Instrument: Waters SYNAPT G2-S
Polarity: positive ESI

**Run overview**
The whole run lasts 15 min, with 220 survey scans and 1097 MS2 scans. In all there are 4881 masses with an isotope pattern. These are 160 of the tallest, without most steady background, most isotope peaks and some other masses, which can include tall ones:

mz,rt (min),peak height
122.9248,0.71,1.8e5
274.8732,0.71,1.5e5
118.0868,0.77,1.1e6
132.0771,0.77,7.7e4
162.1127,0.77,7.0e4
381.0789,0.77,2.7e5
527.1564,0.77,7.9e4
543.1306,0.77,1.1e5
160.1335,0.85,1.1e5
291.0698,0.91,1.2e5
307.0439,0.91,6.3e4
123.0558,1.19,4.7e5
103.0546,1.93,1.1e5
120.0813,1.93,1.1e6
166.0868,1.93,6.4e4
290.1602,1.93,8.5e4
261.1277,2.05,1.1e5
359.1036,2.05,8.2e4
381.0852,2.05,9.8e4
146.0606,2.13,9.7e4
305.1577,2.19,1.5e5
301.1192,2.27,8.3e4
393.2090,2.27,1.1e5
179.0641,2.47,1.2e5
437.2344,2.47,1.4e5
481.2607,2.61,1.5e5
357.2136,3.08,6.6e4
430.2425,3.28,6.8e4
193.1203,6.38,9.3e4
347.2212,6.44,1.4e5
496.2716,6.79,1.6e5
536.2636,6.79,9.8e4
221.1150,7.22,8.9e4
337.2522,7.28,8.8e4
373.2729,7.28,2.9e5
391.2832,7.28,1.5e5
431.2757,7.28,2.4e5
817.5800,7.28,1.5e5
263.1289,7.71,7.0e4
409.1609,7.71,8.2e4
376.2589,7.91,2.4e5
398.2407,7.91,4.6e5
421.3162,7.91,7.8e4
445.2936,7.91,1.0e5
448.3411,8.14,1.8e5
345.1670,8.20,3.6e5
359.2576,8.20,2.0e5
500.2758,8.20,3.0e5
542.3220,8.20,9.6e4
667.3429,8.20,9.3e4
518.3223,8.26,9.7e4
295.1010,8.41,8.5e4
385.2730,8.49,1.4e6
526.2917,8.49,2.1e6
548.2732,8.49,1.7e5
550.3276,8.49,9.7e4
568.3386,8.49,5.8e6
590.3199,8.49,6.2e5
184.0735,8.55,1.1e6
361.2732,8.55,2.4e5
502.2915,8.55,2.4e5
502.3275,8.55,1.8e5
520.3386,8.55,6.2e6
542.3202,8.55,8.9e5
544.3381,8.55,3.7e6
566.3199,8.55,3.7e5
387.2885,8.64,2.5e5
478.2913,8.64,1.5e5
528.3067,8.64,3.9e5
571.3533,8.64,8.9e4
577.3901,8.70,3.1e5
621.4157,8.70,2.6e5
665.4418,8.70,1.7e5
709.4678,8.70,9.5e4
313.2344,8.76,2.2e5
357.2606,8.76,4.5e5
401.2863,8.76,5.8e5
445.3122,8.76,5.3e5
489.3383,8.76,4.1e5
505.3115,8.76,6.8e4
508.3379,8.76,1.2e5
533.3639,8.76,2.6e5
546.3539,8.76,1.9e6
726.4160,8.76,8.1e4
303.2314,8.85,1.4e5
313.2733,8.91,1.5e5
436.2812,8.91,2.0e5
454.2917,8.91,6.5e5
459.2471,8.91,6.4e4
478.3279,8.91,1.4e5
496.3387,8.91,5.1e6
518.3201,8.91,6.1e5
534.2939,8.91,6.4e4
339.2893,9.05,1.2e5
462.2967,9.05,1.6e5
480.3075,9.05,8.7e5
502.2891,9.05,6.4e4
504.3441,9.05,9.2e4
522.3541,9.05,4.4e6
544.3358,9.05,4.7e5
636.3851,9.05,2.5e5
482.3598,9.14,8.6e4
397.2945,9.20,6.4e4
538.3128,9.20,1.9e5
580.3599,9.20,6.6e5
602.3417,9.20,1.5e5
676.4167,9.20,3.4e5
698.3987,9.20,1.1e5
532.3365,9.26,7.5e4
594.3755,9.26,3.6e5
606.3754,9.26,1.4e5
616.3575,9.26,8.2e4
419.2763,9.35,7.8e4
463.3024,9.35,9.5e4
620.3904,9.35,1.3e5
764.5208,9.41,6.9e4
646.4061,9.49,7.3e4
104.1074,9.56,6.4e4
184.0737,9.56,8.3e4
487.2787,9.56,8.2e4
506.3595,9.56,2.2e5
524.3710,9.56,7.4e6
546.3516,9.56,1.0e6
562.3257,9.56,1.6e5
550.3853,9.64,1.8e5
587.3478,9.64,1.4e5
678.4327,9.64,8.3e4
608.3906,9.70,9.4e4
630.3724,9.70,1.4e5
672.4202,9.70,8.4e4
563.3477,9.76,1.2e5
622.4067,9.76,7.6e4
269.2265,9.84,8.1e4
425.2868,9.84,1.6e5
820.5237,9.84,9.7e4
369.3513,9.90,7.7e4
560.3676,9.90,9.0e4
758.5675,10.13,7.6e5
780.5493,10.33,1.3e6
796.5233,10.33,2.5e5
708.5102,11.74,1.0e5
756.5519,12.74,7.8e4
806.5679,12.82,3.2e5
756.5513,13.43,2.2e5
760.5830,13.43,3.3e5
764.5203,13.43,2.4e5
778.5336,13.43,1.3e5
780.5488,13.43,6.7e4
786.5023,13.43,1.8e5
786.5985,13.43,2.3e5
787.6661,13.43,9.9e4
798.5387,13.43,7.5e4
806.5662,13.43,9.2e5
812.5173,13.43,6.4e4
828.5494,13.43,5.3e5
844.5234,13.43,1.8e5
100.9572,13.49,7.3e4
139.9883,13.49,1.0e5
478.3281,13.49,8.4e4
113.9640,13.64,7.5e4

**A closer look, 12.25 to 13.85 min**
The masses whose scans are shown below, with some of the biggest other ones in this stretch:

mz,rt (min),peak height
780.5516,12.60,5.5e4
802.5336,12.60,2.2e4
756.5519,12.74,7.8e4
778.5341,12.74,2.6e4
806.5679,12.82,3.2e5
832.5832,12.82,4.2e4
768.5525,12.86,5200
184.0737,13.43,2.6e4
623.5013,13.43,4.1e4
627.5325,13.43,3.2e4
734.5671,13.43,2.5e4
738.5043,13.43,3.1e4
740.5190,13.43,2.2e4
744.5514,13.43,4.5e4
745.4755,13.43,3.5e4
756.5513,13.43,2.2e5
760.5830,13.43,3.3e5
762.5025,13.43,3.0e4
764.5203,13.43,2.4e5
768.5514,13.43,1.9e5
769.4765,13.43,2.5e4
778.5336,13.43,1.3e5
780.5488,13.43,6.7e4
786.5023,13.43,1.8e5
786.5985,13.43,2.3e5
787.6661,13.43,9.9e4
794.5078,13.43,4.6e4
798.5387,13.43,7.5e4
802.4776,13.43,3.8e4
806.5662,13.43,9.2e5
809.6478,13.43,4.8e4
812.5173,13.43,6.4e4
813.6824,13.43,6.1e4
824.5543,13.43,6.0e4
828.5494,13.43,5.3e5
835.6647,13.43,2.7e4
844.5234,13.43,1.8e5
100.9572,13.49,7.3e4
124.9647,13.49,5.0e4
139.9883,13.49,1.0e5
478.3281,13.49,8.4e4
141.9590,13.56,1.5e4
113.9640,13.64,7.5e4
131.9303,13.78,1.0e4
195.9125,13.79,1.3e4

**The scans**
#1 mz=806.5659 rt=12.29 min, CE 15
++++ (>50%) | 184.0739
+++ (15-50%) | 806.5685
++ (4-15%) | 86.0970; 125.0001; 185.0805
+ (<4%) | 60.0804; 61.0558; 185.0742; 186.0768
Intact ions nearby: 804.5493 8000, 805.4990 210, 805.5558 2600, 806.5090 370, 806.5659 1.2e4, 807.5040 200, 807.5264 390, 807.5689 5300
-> Fragment formulas: 185.0805 C9H13O4+, 184.0739 C5H15NO4P+, 125.0001 C2H6O4P+, 86.0970 C5H12N+. Fragments are those of a phosphatidylcholine. Mass fits PC 38:6, C46H80NO8P, as [M+H]+.

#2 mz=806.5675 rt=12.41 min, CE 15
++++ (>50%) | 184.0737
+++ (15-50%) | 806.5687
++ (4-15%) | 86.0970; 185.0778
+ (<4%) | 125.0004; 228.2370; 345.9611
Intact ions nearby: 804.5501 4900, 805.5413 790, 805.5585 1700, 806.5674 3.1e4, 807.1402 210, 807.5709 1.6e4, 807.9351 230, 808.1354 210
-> Fragments are those of a phosphatidylcholine. Mass fits PC 38:6, C46H80NO8P, as [M+H]+. Sum composition; the individual chains are not resolved.

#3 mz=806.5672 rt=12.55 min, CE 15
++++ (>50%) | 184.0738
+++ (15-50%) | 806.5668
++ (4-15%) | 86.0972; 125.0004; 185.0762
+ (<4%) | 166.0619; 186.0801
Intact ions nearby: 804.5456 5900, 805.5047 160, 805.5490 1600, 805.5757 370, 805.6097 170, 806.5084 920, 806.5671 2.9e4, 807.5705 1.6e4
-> phosphatidylcholine; PC 38:6; C46H80NO8P; [M+H]+. Only the total of carbons and double bonds is known.

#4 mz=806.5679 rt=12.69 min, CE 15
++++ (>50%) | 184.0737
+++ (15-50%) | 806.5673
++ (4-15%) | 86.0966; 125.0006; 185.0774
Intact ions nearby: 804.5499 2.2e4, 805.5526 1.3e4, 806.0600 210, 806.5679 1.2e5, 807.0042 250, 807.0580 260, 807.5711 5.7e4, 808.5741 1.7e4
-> Lipid PC 38:6 (C46H80NO8P, [M+H]+); chains and positions are not fixed. (p = 0.97)

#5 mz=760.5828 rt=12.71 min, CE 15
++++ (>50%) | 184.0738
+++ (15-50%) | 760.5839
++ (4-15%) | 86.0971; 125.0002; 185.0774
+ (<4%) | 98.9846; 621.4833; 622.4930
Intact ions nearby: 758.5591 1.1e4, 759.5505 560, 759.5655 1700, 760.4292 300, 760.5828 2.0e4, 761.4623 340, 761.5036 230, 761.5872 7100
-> Fragment formulas: 184.0738 C5H15NO4P+, 125.0002 C2H6O4P+, 86.0971 C5H12N+. PC 34:1, C42H82NO8P, [M+H]+; phosphatidylcholine by its class-specific fragments.

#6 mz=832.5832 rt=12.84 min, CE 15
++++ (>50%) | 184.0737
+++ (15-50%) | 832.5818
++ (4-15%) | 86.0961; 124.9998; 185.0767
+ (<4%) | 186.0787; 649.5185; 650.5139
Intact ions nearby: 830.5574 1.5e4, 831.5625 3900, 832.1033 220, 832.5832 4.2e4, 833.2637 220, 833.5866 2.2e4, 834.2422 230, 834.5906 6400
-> Fragments are those of a phosphatidylcholine. Mass fits PC 40:7, C48H82NO8P, as [M+H]+.

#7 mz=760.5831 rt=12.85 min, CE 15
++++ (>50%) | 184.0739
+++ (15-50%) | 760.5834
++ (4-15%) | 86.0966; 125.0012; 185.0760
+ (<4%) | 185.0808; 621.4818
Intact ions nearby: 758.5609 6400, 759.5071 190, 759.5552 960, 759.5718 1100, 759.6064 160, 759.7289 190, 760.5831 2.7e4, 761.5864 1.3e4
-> Level 3: PC 34:1 | C42H82NO8P | [M+H]+.

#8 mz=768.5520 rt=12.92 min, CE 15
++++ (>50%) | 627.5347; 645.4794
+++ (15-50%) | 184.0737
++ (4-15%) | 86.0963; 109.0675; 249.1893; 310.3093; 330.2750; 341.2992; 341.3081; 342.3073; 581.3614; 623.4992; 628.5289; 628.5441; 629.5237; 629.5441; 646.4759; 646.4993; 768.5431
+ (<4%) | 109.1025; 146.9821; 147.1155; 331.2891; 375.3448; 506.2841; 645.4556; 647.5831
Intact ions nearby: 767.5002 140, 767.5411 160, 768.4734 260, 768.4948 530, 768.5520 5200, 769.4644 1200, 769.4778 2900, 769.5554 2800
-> The ion is C43H79NO8P+. (p = 0.98) Likely class: Glycerophospholipids.

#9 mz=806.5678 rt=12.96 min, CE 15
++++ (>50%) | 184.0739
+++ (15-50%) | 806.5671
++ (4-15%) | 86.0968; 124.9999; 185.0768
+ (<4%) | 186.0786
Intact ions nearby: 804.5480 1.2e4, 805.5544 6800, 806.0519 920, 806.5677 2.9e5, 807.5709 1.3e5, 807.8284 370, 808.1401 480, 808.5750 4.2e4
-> Assigned product ions: 184.0739 C5H15NO4P+, 124.9999 C2H6O4P+, 86.0968 C5H12N+. [M+H]+ of PC 38:6, C46H80NO8P (rule-based lipid annotation). Only the total of carbons and double bonds is known.

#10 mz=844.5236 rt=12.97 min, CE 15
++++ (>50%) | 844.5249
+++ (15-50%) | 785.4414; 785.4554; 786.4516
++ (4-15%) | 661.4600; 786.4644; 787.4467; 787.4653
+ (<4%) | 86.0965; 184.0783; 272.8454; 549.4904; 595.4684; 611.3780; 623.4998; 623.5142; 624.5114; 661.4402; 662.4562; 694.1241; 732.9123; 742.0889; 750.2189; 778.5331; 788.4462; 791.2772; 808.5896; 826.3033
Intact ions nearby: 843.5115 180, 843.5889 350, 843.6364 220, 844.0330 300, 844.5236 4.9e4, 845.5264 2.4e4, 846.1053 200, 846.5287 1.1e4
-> Neutral losses: C3H9N to 785.4554. Likely the lipid PC 38:6 (C46H80NO8P, [M+K]+). Another ion of the same compound would help confirm this. (p = 0.82)

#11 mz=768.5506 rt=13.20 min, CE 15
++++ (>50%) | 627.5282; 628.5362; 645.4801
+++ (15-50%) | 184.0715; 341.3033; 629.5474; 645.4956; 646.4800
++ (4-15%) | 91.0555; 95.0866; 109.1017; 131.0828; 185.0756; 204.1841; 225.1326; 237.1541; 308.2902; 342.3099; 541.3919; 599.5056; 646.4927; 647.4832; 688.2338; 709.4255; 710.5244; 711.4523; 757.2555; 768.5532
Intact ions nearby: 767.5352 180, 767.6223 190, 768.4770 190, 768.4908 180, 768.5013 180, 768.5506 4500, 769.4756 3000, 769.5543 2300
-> Best ion formula, uncertain: C43H79NO8P+.

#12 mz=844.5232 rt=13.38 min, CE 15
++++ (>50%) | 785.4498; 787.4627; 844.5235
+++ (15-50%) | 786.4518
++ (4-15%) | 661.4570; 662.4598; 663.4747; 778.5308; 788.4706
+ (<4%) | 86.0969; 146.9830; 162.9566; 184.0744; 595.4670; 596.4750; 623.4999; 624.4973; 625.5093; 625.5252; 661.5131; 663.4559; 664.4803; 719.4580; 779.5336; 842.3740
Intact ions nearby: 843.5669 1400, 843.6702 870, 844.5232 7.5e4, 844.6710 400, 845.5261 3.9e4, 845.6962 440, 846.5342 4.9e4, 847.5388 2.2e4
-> The ion is C46H80KNO8P+. Another ion of the same compound would help confirm this.

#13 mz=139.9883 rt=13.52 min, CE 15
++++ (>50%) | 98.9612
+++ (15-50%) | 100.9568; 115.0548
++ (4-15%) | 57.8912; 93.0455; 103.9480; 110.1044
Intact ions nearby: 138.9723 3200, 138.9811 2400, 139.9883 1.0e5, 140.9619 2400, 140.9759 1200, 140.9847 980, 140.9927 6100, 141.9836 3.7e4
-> No confident formula. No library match.

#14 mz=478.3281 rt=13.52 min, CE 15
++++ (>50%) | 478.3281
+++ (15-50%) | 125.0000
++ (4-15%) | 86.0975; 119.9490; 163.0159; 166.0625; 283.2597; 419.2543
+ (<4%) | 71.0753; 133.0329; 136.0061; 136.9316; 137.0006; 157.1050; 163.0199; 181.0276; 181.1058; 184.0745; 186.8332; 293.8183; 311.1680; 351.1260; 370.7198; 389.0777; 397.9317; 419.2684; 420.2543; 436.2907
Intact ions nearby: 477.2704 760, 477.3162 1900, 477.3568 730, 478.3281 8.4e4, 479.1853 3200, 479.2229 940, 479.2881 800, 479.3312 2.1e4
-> The ion is C24H49NO6P+. This scan alone may not settle the call.

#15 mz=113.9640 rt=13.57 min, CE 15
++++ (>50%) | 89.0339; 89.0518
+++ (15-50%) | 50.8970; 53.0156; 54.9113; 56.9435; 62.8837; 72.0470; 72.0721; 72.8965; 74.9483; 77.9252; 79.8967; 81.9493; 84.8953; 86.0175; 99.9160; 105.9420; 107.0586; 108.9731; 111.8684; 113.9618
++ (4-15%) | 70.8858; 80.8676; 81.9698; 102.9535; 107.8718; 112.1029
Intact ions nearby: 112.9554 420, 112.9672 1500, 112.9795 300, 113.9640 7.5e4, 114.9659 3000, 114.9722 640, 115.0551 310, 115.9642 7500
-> No confident formula. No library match.

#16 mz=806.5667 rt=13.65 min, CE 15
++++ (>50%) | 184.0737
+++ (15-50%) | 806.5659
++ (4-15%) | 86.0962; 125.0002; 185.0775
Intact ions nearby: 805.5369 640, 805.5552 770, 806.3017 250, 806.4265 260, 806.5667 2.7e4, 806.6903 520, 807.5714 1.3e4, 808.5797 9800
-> This mass peaks at the same time as that of scan 10, and the two masses fit one molecule, C46H80NO8P, as [M+K]+ there and [M+H]+ here. Fragments: 184.0737 C5H15NO4P+, 125.0002 C2H6O4P+, 86.0962 C5H12N+. Lipid PC 38:6 (C46H80NO8P, [M+H]+); chains and positions are not fixed. (p = 0.97)

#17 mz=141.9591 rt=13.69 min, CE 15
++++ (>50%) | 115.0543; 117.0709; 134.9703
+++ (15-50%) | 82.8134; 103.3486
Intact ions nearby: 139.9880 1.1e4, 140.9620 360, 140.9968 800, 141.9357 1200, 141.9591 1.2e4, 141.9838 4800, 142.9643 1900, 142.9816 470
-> Likely inorganic or metal-containing ion. This scan alone may not settle the call. (p = 0.74)

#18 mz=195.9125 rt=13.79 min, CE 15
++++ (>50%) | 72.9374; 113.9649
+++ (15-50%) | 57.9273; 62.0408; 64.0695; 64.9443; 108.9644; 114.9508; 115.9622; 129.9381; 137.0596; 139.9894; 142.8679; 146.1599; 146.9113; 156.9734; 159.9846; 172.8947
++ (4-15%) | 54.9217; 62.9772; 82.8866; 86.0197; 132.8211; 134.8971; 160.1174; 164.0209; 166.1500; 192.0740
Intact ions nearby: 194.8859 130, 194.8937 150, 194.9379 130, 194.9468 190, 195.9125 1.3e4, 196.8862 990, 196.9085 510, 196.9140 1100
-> Likely inorganic or metal-containing ion. This scan alone may not settle the call. (p = 0.78)

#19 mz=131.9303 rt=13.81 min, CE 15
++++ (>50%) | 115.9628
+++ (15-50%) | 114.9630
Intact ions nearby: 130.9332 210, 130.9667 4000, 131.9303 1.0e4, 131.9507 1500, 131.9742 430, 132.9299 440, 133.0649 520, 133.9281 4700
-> Likely inorganic or metal-containing ion. This scan alone may not settle the call. (p = 0.78)

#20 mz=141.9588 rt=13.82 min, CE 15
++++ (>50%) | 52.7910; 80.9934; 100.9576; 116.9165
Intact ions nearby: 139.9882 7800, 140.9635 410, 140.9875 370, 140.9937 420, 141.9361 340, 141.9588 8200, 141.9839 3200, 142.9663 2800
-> Likely inorganic or metal-containing ion. This scan alone may not settle the call. (p = 0.78)

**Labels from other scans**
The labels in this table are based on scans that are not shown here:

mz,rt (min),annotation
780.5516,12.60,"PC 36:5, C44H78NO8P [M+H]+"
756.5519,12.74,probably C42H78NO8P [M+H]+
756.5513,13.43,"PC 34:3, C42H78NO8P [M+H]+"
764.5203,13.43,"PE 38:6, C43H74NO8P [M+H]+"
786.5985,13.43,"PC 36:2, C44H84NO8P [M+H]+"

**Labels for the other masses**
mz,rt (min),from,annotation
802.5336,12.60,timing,probably [M+Na]+ of the molecule that gives 780.5516 (PC 36:5)
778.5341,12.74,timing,probably [M+Na]+ of the molecule that gives 756.5519 (C42H78NO8P)
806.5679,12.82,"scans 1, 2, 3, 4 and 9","PC 38:6, C46H80NO8P [M+H]+"
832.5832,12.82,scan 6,"PC 40:7, C48H82NO8P [M+H]+"
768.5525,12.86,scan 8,C43H79NO8P+
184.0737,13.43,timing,probably an in-source fragment of the molecule that gives 806.5662 (PC 38:6)
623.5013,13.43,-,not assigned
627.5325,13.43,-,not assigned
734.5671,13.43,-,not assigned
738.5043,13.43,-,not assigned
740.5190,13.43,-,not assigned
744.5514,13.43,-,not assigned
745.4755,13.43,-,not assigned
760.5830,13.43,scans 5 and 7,"PC 34:1, C42H82NO8P [M+H]+"
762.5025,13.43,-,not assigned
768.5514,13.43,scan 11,tentatively C43H79NO8P+
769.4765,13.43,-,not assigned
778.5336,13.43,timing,probably [M+Na]+ of the molecule that gives 756.5513 (PC 34:3)
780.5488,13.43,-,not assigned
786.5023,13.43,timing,probably [M+Na]+ of the molecule that gives 764.5203 (PE 38:6)
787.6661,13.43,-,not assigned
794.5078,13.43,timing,probably [M+K]+ of the molecule that gives 756.5513 (PC 34:3)
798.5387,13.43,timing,probably [M+K]+ of the molecule that gives 760.5830 (PC 34:1)
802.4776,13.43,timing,probably [M+K]+ of the molecule that gives 764.5203 (PE 38:6)
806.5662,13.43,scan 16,"PC 38:6, C46H80NO8P [M+H]+"
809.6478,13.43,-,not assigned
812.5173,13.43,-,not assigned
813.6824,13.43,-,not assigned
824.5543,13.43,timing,probably [M+K]+ of the molecule that gives 786.5985 (PC 36:2)
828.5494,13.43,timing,probably [M+Na]+ of the molecule that gives 806.5662 (PC 38:6)
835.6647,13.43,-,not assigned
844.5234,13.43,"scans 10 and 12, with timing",probably [M+K]+ of the molecule that gives 806.5662 (PC 38:6)
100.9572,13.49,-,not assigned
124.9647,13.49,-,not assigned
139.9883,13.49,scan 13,not assigned
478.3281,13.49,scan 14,probably C24H49NO6P+
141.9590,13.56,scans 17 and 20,probably an inorganic or metal-containing ion
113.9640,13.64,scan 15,not assigned
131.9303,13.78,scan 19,probably an inorganic or metal-containing ion
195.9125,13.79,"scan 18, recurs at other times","probably an inorganic or metal-containing ion (perhaps background, or a peak's tail)"

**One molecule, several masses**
- At 12.60 min, 2 masses probably come from one molecule, PC 36:5 (C44H78NO8P): 780.5516 [M+H]+ and 802.5336 [M+Na]+.
- At 12.74 min, 2 masses probably come from one molecule, C42H78NO8P: 756.5519 [M+H]+ and 778.5341 [M+Na]+.
- At 13.43 min, 4 masses probably come from one molecule, PC 38:6 (C46H80NO8P): 806.5662 [M+H]+, 828.5494 [M+Na]+, 844.5234 [M+K]+ and 184.0737 fragment.
- At 13.43 min, 2 masses probably come from one molecule, PC 34:1 (C42H82NO8P): 760.5830 [M+H]+ and 798.5387 [M+K]+.
- At 13.43 min, 3 masses probably come from one molecule, PE 38:6 (C43H74NO8P): 764.5203 [M+H]+, 786.5023 [M+Na]+ and 802.4776 [M+K]+.
- At 13.43 min, 2 masses probably come from one molecule, PC 36:2 (C44H84NO8P): 786.5985 [M+H]+ and 824.5543 [M+K]+.
- At 13.43 min, 3 masses probably come from one molecule, PC 34:3 (C42H78NO8P): 756.5513 [M+H]+, 778.5336 [M+Na]+ and 794.5078 [M+K]+.